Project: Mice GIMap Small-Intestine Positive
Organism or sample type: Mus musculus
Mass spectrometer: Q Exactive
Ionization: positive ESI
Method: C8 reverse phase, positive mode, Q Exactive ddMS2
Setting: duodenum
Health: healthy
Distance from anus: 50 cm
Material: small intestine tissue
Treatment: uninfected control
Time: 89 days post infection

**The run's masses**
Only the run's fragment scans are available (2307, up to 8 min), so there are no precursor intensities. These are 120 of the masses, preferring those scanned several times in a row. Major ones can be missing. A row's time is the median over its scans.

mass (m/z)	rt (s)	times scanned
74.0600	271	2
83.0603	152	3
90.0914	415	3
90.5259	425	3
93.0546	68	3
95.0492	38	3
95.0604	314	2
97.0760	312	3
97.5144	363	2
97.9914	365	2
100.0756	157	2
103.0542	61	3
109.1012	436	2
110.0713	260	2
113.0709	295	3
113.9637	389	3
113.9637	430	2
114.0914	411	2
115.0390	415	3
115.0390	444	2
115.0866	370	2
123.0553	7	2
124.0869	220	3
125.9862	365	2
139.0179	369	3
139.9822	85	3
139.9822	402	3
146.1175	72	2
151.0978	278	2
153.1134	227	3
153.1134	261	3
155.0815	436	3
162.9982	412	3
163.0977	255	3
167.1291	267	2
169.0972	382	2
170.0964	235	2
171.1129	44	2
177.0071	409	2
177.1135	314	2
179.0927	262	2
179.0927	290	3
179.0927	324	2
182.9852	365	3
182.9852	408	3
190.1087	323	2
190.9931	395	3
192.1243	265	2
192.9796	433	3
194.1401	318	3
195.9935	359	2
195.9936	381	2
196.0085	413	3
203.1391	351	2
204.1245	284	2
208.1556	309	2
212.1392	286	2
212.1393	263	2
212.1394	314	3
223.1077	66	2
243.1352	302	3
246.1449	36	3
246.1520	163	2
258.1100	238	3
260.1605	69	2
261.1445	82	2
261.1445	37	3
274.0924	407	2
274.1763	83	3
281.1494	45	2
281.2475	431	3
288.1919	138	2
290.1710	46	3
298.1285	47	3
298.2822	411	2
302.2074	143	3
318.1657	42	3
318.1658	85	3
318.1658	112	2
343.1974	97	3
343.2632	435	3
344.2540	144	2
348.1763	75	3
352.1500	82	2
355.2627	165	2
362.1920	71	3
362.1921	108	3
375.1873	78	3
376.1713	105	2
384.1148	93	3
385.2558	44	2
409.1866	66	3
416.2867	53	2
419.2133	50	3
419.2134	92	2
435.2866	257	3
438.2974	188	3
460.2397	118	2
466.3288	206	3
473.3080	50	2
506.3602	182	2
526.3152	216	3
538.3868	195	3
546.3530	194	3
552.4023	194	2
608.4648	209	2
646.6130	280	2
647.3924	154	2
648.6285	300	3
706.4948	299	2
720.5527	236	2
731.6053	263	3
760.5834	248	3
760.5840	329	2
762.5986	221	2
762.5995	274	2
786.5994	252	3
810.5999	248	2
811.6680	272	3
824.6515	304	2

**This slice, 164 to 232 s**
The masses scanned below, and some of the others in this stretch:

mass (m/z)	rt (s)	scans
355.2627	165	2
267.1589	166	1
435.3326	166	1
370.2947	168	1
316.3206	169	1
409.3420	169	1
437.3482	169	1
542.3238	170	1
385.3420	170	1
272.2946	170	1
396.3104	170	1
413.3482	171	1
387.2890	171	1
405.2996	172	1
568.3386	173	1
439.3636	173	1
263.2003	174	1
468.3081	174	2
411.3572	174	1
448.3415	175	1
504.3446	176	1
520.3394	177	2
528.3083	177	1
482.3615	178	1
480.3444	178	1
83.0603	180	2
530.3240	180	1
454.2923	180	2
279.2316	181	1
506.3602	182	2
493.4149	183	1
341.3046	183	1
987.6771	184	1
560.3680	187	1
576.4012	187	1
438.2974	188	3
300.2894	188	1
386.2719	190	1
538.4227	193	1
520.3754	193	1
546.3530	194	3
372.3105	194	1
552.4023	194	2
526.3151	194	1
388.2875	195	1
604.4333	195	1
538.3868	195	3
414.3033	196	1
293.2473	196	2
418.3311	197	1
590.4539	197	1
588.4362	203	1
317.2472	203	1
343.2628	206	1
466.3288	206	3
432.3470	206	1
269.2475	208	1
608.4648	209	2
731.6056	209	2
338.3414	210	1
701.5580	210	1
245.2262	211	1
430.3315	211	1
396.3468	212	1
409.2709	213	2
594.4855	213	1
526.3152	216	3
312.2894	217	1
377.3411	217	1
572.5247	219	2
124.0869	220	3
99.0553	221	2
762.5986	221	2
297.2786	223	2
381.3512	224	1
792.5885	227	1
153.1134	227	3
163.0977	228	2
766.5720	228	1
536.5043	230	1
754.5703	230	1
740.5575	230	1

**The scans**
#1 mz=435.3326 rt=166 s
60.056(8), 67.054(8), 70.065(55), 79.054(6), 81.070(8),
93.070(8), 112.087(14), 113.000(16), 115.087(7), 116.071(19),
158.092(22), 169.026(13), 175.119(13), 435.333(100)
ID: Likely formula C24H42N4O3 ([M+H]+, ion C24H43N4O3+). Confidence 0.98. Class: Carboxylic acids and derivatives.
Peak formulas, by exact mass:
- 67.054 C5H7+
- 70.065 C4H8N+
- 79.054 C6H7+
- 81.070 C6H9+
- 93.070 C7H9+
- 112.087 C5H10N3+
- 115.087 C5H11N2O+
- 116.071 C5H10NO2+
- 158.092 C6H12N3O2+
- 175.119 C6H15N4O2+
- 435.333 C24H43N4O3+ (precursor)

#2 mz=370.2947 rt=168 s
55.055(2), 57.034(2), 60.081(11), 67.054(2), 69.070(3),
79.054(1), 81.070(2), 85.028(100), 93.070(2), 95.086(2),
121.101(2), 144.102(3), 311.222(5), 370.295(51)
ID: CAR 14:1, C21H39NO4, [M+H]+; acylcarnitine by its class-specific fragments.
Peak formulas, by exact mass:
- 60.081 C3H10N+
- 85.028 C4H5O2+
- 311.222 C18H31O4+ (loss of C3H9N)
- 370.295 C21H40NO4+ (precursor)

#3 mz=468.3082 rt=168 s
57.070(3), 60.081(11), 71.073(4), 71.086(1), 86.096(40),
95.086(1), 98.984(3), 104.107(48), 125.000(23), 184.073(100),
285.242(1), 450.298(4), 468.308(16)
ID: LPC 14:0, C22H46NO7P, [M+H]+; lysophosphatidylcholine by its class-specific fragments. Branching and the place of the chain on the backbone are not determined.
Peak formulas, by exact mass:
- 60.081 C3H10N+
- 86.096 C5H12N+
- 104.107 C5H14NO+
- 125.000 C2H6O4P+
- 184.073 C5H15NO4P+
- 450.298 C22H45NO6P+ (loss of H2O)
- 468.308 C22H47NO7P+ (precursor)

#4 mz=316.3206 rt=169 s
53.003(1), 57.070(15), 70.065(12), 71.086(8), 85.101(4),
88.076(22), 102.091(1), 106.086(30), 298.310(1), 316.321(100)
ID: The ion is C19H42NO2+. Confidence 1.00.
Peak formulas, by exact mass:
- 57.070 C4H9+
- 71.086 C5H11+
- 85.101 C6H13+
- 316.321 C19H42NO2+ (precursor)

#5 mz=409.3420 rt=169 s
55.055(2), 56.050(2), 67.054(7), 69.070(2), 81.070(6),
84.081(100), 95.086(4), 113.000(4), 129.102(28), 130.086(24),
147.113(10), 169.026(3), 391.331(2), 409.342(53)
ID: Likely formula C24H44N2O3 ([M+H]+, ion C24H45N2O3+). Confidence 0.98. Class: Carboxylic acids and derivatives.
Peak formulas, by exact mass:
- 67.054 C5H7+
- 81.070 C6H9+
- 84.081 C5H10N+
- 95.086 C7H11+
- 129.102 C6H13N2O+
- 130.086 C6H12NO2+
- 147.113 C6H15N2O2+
- 409.342 C24H45N2O3+ (precursor)

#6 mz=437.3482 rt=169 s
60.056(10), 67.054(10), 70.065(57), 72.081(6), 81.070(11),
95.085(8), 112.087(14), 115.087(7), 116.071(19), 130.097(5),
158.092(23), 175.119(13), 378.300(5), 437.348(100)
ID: Likely formula C24H44N4O3 ([M+H]+, ion C24H45N4O3+). Confidence 0.99. Class: Carboxylic acids and derivatives.
Peak formulas, by exact mass:
- 67.054 C5H7+
- 70.065 C4H8N+
- 72.081 C4H10N+
- 81.070 C6H9+
- 95.085 C7H11+
- 112.087 C5H10N3+
- 115.087 C5H11N2O+
- 116.071 C5H10NO2+
- 130.097 C5H12N3O+
- 158.092 C6H12N3O2+
- 175.119 C6H15N4O2+
- 378.300 C23H40NO3+ (loss of CH5N3)
- 437.348 C24H45N4O3+ (precursor)

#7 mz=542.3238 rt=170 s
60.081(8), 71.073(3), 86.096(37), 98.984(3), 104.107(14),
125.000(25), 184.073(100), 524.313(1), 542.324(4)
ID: The ion is C26H50NNaO7P+. This ion alone may not settle the call. Confidence 0.98.
Peak formulas, by exact mass:
- 60.081 C3H10N+
- 86.096 C5H12N+
- 104.107 C5H14NO+
- 542.324 C26H50NNaO7P+ (precursor)

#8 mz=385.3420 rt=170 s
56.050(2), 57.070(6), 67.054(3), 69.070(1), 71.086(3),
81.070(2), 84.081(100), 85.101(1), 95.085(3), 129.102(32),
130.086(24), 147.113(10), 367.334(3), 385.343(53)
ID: Putatively Lys-C16:0 (C22H44N2O3, [M+H]+): CCCCCCCCCCCCCCCC(=O)NC(CCCCN)C(=O)O Could also be CCCCCCCCCCCCCCCC(=O)NCCCCC(N)C(=O)O. Class: Organic acids and derivatives / Carboxylic acids and derivatives.
Peak formulas, by exact mass:
- 56.050 C3H6N+
- 57.070 C4H9+
- 67.054 C5H7+
- 69.070 C5H9+
- 71.086 C5H11+
- 81.070 C6H9+
- 84.081 C5H10N+
- 85.101 C6H13+
- 95.085 C7H11+
- 129.102 C6H13N2O+
- 130.086 C6H12NO2+
- 147.113 C6H15N2O2+
- 385.343 C22H45N2O3+ (precursor)

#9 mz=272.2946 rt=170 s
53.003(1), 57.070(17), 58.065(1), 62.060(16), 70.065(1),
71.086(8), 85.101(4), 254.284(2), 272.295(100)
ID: Likely formula C17H37NO ([M+H]+, ion C17H38NO+). Confidence 0.99.
Peak formulas, by exact mass:
- 57.070 C4H9+
- 58.065 C3H8N+
- 62.060 C2H8NO+
- 70.065 C4H8N+
- 71.086 C5H11+
- 85.101 C6H13+ (loss of C11H25NO)
- 254.284 C17H36N+ (loss of H2O)
- 272.295 C17H38NO+ (precursor)
Candidates for C17H37NO [M+H]+, with the chance of each:
- 12% CCCCCCCCCCCCCC(C)NCCO (in silico)
- 10% 2-pentadecoxyethanamine, CCCCCCCCCCCCCCCOCCN
- 78% none of these

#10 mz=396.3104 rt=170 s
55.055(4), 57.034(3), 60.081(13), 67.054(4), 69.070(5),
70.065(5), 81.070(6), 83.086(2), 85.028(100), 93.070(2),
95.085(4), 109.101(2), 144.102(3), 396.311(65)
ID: Level 3: CAR 16:2 | C23H41NO4 | [M+H]+.
Peak formulas, by exact mass:
- 55.055 C4H7+
- 60.081 C3H10N+
- 69.070 C5H9+
- 70.065 C4H8N+
- 81.070 C6H9+
- 85.028 C4H5O2+
- 95.085 C7H11+
- 396.311 C23H42NO4+ (precursor)

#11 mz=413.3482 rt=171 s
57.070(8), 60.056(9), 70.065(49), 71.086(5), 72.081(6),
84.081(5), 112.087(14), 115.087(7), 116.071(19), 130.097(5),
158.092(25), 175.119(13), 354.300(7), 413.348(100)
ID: [M+H]+ of C16:0 N-Acyl Arginine (C22H44N4O3); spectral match. CCCCCCCCCCCCCCCC(=O)NC(CCCN=C(N)N)C(=O)O Branching and double-bond position are not determined by this spectrum.
Peak formulas, by exact mass:
- 57.070 C4H9+
- 70.065 C4H8N+
- 71.086 C5H11+
- 72.081 C4H10N+
- 112.087 C5H10N3+
- 115.087 C5H11N2O+
- 116.071 C5H10NO2+
- 130.097 C5H12N3O+
- 158.092 C6H12N3O2+
- 175.119 C6H15N4O2+
- 354.300 C21H40NO3+ (loss of CH5N3)
- 413.348 C22H45N4O3+ (precursor)

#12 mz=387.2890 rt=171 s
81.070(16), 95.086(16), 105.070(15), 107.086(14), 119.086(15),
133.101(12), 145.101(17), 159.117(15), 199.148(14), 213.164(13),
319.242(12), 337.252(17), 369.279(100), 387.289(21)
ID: The ion is C25H39O3+. Confidence 1.00. Class: Steroids and steroid derivatives.
Peak formulas, by exact mass:
- 81.070 C6H9+
- 95.086 C7H11+
- 105.070 C8H9+
- 107.086 C8H11+
- 119.086 C9H11+
- 133.101 C10H13+
- 145.101 C11H13+
- 159.117 C12H15+
- 199.148 C15H19+ (loss of C10H20O3)
- 213.164 C16H21+ (loss of C9H18O3)
- 319.242 C24H31+
- 337.252 C24H33O+
- 369.279 C25H37O2+ (loss of H2O)
- 387.289 C25H39O3+ (precursor)

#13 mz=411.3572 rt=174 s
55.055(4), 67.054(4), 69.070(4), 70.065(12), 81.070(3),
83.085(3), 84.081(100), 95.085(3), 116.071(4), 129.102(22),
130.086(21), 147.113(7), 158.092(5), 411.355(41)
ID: Likely formula C24H46N2O3 ([M+H]+, ion C24H47N2O3+). Confidence 0.97. Class: Carboxylic acids and derivatives.
Peak formulas, by exact mass:
- 55.055 C4H7+
- 67.054 C5H7+
- 69.070 C5H9+
- 70.065 C4H8N+
- 84.081 C5H10N+
- 129.102 C6H13N2O+
- 130.086 C6H12NO2+
- 147.113 C6H15N2O2+
- 411.355 C24H47N2O3+ (precursor)

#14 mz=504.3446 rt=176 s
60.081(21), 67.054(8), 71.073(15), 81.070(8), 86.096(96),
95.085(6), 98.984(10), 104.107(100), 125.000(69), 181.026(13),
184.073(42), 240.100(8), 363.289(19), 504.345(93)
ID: Likely formula C26H50NO6P ([M+H]+, ion C26H51NO6P+). Confidence 0.93.
Peak formulas, by exact mass:
- 60.081 C3H10N+
- 67.054 C5H7+
- 81.070 C6H9+
- 86.096 C5H12N+
- 95.085 C7H11+
- 98.984 H4O4P+
- 104.107 C5H14NO+
- 125.000 C2H6O4P+
- 181.026 C5H10O5P+
- 184.073 C5H15NO4P+
- 240.100 C8H19NO5P+
- 363.289 C23H39O3+
- 504.345 C26H51NO6P+ (precursor)

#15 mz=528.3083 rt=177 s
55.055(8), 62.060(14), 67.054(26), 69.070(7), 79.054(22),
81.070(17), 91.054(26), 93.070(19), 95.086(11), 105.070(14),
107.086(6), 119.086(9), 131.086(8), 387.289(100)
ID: Fragments are those of a lysophosphatidylethanolamine. Mass fits LPE 22:5, C27H46NO7P, as [M+H]+. The chain is known only by its carbons and double bonds.
Peak formulas, by exact mass:
- 55.055 C4H7+
- 62.060 C2H8NO+
- 67.054 C5H7+
- 69.070 C5H9+
- 79.054 C6H7+
- 81.070 C6H9+
- 91.054 C7H7+
- 93.070 C7H9+
- 95.086 C7H11+
- 105.070 C8H9+
- 107.086 C8H11+
- 119.086 C9H11+
- 131.086 C10H11+
- 387.289 C25H39O3+ (loss of C2H8NO4P)

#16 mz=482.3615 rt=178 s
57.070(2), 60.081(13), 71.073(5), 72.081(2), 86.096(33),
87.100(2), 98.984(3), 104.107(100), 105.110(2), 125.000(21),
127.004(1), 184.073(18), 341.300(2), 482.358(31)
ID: Lipid LPC O-16:0 (C24H52NO6P, [M+H]+), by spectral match. The spectrum gives chain length, not branching or attachment site. Class: ether lysophosphatidylcholine.
Peak formulas, by exact mass:
- 57.070 C4H9+
- 60.081 C3H10N+
- 86.096 C5H12N+
- 104.107 C5H14NO+
- 125.000 C2H6O4P+
- 184.073 C5H15NO4P+
- 482.358 C24H53NO6P+ (precursor)

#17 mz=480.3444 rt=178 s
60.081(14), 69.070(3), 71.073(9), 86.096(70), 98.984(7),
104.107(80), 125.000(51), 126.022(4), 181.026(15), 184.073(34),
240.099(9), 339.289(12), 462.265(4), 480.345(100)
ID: The ion is C24H51NO6P+. Confidence 1.00. Class: Glycerophospholipids.
Peak formulas, by exact mass:
- 60.081 C3H10N+
- 86.096 C5H12N+
- 98.984 H4O4P+
- 104.107 C5H14NO+
- 125.000 C2H6O4P+
- 181.026 C5H10O5P+
- 184.073 C5H15NO4P+
- 240.099 C8H19NO5P+
- 339.289 C21H39O3+
- 480.345 C24H51NO6P+ (precursor)

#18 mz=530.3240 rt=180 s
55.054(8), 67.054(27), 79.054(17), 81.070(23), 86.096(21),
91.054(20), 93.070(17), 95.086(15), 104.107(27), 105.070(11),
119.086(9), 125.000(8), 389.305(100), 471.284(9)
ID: The ion is C27H49NO7P+. Confidence 1.00.
Peak formulas, by exact mass:
- 55.054 C4H7+
- 67.054 C5H7+
- 79.054 C6H7+
- 81.070 C6H9+
- 86.096 C5H12N+
- 91.054 C7H7+
- 93.070 C7H9+
- 95.086 C7H11+
- 104.107 C5H14NO+
- 105.070 C8H9+
- 119.086 C9H11+
- 125.000 C2H6O4P+
- 389.305 C25H41O3+ (loss of C2H8NO4P)

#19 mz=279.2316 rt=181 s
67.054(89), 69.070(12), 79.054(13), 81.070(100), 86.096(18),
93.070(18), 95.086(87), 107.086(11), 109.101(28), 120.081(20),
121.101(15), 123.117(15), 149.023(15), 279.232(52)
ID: Lipid FA 18:3 (C18H30O2, [M+H]+), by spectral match. Double-bond position and branching are not determined. Compound class: fatty acid.
Peak formulas, by exact mass:
- 67.054 C5H7+
- 69.070 C5H9+
- 79.054 C6H7+
- 81.070 C6H9+ (loss of C12H22O2)
- 93.070 C7H9+ (loss of C11H22O2)
- 95.086 C7H11+ (loss of C11H20O2)
- 107.086 C8H11+ (loss of C10H20O2)
- 109.101 C8H13+ (loss of C10H18O2)
- 121.101 C9H13+ (loss of C9H18O2)
- 123.117 C9H15+ (loss of C9H16O2)
- 279.232 C18H31O2+ (precursor)

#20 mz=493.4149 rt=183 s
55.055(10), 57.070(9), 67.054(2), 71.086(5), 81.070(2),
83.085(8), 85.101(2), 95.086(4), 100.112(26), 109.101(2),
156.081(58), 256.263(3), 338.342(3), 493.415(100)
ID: Likely formula C33H53N2O ([M]+, ion C33H53N2O+). Confidence 0.85. Class: Pyridines and derivatives.
Peak formulas, by exact mass:
- 55.055 C4H7+
- 57.070 C4H9+
- 71.086 C5H11+
- 83.085 C6H11+
- 85.101 C6H13+
- 95.086 C7H11+
- 100.112 C6H14N+
- 156.081 C11H10N+
- 256.263 C16H34NO+
- 338.342 C22H44NO+ (loss of C11H9N)
- 493.415 C33H53N2O+ (precursor)

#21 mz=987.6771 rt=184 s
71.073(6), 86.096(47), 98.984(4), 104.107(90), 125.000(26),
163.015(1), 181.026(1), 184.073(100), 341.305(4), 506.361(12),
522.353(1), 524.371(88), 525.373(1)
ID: Small ions: 104.107 C5H14NO+, 86.096 C5H12N+. Often a marker: 104.107 (choline); isomers are possible. Formula: undetermined. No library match.

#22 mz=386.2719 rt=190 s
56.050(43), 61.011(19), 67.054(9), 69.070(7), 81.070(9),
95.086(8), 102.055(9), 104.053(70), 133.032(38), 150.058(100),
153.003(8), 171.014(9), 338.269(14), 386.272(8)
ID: Likely formula C21H39NO3S ([M+H]+, ion C21H40NO3S+). Confidence 0.98. Class: Carboxylic acids and derivatives.
Peak formulas, by exact mass:
- 56.050 C3H6N+
- 61.011 C2H5S+
- 67.054 C5H7+
- 69.070 C5H9+
- 81.070 C6H9+
- 95.086 C7H11+
- 102.055 C4H8NO2+
- 104.053 C4H10NS+
- 133.032 C5H9O2S+
- 150.058 C5H12NO2S+
- 338.269 C20H36NO3+ (loss of CH4S)
- 386.272 C21H40NO3S+ (precursor)

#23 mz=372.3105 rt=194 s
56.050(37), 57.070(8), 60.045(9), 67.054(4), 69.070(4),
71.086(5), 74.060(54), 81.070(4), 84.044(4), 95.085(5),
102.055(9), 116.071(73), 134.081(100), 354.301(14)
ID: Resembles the [M+H]+ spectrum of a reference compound (CCCCCCCCCCCCCCCC(=O)NC(CCO)C(=O)O, m/z 358.2952); the precursor differs by +CH2. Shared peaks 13, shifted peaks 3. So [M+H]+ of C21H41NO4. Probably one more CH2 (methylated form or homolog); the site is not known. The link is tentative.
Peak formulas, by exact mass:
- 56.050 C3H6N+
- 57.070 C4H9+
- 67.054 C5H7+
- 69.070 C5H9+
- 71.086 C5H11+
- 74.060 C3H8NO+
- 81.070 C6H9+
- 84.044 C4H6NO+
- 95.085 C7H11+
- 102.055 C4H8NO2+
- 116.071 C5H10NO2+
- 134.081 C5H12NO3+
- 354.301 C21H40NO3+ (loss of H2O)

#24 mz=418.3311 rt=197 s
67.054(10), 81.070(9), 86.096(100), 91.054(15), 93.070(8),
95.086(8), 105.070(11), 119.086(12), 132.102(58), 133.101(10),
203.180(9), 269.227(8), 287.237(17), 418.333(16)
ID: Likely formula C26H43NO3 ([M+H]+, ion C26H44NO3+). Confidence 0.97. Class: Carboxylic acids and derivatives.
Peak formulas, by exact mass:
- 67.054 C5H7+
- 81.070 C6H9+
- 86.096 C5H12N+
- 91.054 C7H7+
- 93.070 C7H9+
- 95.086 C7H11+
- 105.070 C8H9+
- 119.086 C9H11+
- 132.102 C6H14NO2+
- 133.101 C10H13+
- 203.180 C15H23+
- 269.227 C20H29+ (loss of C6H15NO3)
- 287.237 C20H31O+ (loss of C6H13NO2)
- 418.333 C26H44NO3+ (precursor)

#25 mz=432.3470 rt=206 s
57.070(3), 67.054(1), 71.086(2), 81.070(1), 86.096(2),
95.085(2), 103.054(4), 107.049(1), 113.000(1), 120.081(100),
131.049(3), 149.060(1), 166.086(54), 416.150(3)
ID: C27H45NO3, [M+H]+, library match (level 2). SMILES CCCCCCCCCCCCCCCCCC(=O)NC(Cc1ccccc1)C(=O)O Chain, branch and double-bond positions are not determined.
Peak formulas, by exact mass:
- 71.086 C5H11+
- 81.070 C6H9+
- 95.085 C7H11+
- 103.054 C8H7+
- 107.049 C7H7O+
- 120.081 C8H10N+
- 131.049 C9H7O+
- 149.060 C9H9O2+
- 166.086 C9H12NO2+

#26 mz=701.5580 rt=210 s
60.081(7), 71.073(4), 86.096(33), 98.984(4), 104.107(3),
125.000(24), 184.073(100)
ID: SM 34:2;O2, C39H77N2O6P, [M+H]+; sphingomyelin by its class-specific fragments.
Peak formulas, by exact mass:
- 60.081 C3H10N+
- 86.096 C5H12N+
- 125.000 C2H6O4P+
- 184.073 C5H15NO4P+

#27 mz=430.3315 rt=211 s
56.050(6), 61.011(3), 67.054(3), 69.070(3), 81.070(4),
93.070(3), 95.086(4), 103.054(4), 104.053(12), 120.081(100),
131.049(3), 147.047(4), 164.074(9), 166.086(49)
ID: Likely formula C27H43NO3 ([M+H]+, ion C27H44NO3+). Confidence 0.95.
Peak formulas, by exact mass:
- 56.050 C3H6N+
- 81.070 C6H9+
- 95.086 C7H11+
- 120.081 C8H10N+
- 166.086 C9H12NO2+

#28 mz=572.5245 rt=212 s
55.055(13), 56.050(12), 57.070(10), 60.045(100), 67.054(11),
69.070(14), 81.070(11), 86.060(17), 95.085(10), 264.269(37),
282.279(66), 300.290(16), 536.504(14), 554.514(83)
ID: The ion is C34H70NO5+. Confidence 1.00. Class: Sphingolipids.
Peak formulas, by exact mass:
- 55.055 C4H7+
- 56.050 C3H6N+
- 57.070 C4H9+
- 60.045 C2H6NO+
- 67.054 C5H7+
- 69.070 C5H9+
- 81.070 C6H9+
- 86.060 C4H8NO+
- 95.085 C7H11+
- 264.269 C18H34N+
- 282.279 C18H36NO+
- 300.290 C18H38NO2+
- 536.504 C34H66NO3+ (loss of 2 H2O)
- 554.514 C34H68NO4+ (loss of H2O)

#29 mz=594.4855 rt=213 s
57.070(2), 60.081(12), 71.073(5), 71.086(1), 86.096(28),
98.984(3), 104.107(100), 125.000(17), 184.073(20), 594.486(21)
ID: The ion is C32H69NO6P+. Confidence 1.00. Class: Glycerophospholipids.
Peak formulas, by exact mass:
- 60.081 C3H10N+
- 86.096 C5H12N+
- 104.107 C5H14NO+
- 125.000 C2H6O4P+
- 184.073 C5H15NO4P+
- 594.486 C32H69NO6P+ (precursor)

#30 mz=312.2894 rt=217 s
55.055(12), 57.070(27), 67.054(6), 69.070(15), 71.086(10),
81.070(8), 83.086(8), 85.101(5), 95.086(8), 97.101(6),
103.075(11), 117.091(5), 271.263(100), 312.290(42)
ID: Ion formula probably C19H38NO2+. Confidence 0.87.
Peak formulas, by exact mass:
- 55.055 C4H7+
- 57.070 C4H9+
- 67.054 C5H7+
- 69.070 C5H9+
- 71.086 C5H11+
- 81.070 C6H9+
- 83.086 C6H11+
- 85.101 C6H13+
- 95.086 C7H11+
- 97.101 C7H13+
- 103.075 C5H11O2+
- 117.091 C6H13O2+ (loss of C13H25N)
- 271.263 C17H35O2+ (loss of C2H3N)
- 312.290 C19H38NO2+ (precursor)

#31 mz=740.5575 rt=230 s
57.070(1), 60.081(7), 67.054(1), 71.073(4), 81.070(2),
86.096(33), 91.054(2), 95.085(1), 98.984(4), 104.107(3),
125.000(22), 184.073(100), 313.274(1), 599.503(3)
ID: Lipid: PC O-34:4 (C42H78NO7P, [M+H]+).
Peak formulas, by exact mass:
- 60.081 C3H10N+
- 86.096 C5H12N+
- 125.000 C2H6O4P+
- 184.073 C5H15NO4P+

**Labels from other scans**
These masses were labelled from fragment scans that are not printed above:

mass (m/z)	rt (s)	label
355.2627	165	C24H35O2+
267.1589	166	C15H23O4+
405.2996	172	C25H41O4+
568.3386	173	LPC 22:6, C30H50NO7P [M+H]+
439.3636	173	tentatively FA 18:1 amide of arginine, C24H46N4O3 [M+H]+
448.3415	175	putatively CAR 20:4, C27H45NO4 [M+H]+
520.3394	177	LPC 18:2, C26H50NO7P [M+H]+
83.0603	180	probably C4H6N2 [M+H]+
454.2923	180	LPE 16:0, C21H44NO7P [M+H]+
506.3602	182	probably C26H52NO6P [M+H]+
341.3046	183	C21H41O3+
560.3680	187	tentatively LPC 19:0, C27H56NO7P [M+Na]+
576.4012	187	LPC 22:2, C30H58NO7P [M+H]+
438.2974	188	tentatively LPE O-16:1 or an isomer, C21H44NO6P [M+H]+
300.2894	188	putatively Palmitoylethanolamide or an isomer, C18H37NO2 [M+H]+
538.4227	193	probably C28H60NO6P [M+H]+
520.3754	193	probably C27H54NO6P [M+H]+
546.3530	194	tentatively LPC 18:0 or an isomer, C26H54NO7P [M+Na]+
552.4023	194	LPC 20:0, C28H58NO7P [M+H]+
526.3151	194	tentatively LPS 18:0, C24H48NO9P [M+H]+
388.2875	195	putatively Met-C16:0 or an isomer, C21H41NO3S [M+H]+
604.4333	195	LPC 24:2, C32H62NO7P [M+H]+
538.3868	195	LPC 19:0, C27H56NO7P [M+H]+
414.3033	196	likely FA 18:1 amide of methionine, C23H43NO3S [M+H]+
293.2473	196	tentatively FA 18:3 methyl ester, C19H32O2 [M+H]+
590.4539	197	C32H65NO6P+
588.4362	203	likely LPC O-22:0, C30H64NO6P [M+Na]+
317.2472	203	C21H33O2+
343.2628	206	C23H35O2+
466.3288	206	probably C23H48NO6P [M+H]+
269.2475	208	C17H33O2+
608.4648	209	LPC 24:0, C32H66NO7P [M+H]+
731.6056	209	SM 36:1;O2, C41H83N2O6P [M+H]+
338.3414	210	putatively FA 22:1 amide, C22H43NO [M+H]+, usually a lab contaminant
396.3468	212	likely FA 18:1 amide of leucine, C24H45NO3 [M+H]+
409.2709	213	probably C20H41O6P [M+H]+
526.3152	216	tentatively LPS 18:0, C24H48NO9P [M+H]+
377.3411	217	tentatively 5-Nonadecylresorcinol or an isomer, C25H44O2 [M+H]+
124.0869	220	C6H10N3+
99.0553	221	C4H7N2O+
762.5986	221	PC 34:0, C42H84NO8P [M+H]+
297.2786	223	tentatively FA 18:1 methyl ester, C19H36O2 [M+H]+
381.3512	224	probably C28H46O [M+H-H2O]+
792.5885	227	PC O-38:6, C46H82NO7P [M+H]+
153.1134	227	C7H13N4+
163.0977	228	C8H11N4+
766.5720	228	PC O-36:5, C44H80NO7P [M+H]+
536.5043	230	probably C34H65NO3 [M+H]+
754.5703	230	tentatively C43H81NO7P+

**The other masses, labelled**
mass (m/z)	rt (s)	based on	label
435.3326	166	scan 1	probably C24H42N4O3 [M+H]+
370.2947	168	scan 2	CAR 14:1, C21H39NO4 [M+H]+
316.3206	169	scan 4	C19H42NO2+
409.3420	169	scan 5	probably C24H44N2O3 [M+H]+
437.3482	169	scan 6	probably C24H44N4O3 [M+H]+
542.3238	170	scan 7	probably C26H50NNaO7P+
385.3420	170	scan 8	putatively Lys-C16:0 or an isomer, C22H44N2O3 [M+H]+
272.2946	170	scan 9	probably C17H37NO [M+H]+
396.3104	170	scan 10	CAR 16:2, C23H41NO4 [M+H]+
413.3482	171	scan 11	putatively C16:0 N-Acyl Arginine or an isomer, C22H44N4O3 [M+H]+
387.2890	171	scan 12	C25H39O3+
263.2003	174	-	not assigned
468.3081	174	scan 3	LPC 14:0, C22H46NO7P [M+H]+
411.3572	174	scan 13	probably C24H46N2O3 [M+H]+
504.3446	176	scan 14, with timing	probably C26H50NO6P [M+H]+, though it may just be [M+Na]+ of the molecule that gives 482.3615 (putatively LPC O-16:0)
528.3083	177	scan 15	LPE 22:5, C27H46NO7P [M+H]+
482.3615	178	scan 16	putatively LPC O-16:0, C24H52NO6P [M+H]+
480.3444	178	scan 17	C24H51NO6P+
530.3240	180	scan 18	C27H49NO7P+
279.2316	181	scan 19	putatively FA 18:3, C18H30O2 [M+H]+
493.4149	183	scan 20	probably C33H53N2O [M]+
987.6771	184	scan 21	not assigned
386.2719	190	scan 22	probably C21H39NO3S [M+H]+
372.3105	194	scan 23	probably C21H41NO4 [M+H]+
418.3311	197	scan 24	probably C26H43NO3 [M+H]+
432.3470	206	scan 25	putatively CCCCCCCCCCCCCCCCCC(=O)NC(Cc1ccccc1)C(=O)O or an isomer, C27H45NO3 [M+H]+
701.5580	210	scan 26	SM 34:2;O2, C39H77N2O6P [M+H]+
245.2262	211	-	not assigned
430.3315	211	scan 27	probably C27H43NO3 [M+H]+
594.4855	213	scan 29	C32H69NO6P+
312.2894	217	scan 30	tentatively C19H38NO2+
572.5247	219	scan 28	C34H70NO5+
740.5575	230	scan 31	PC O-34:4, C42H78NO7P [M+H]+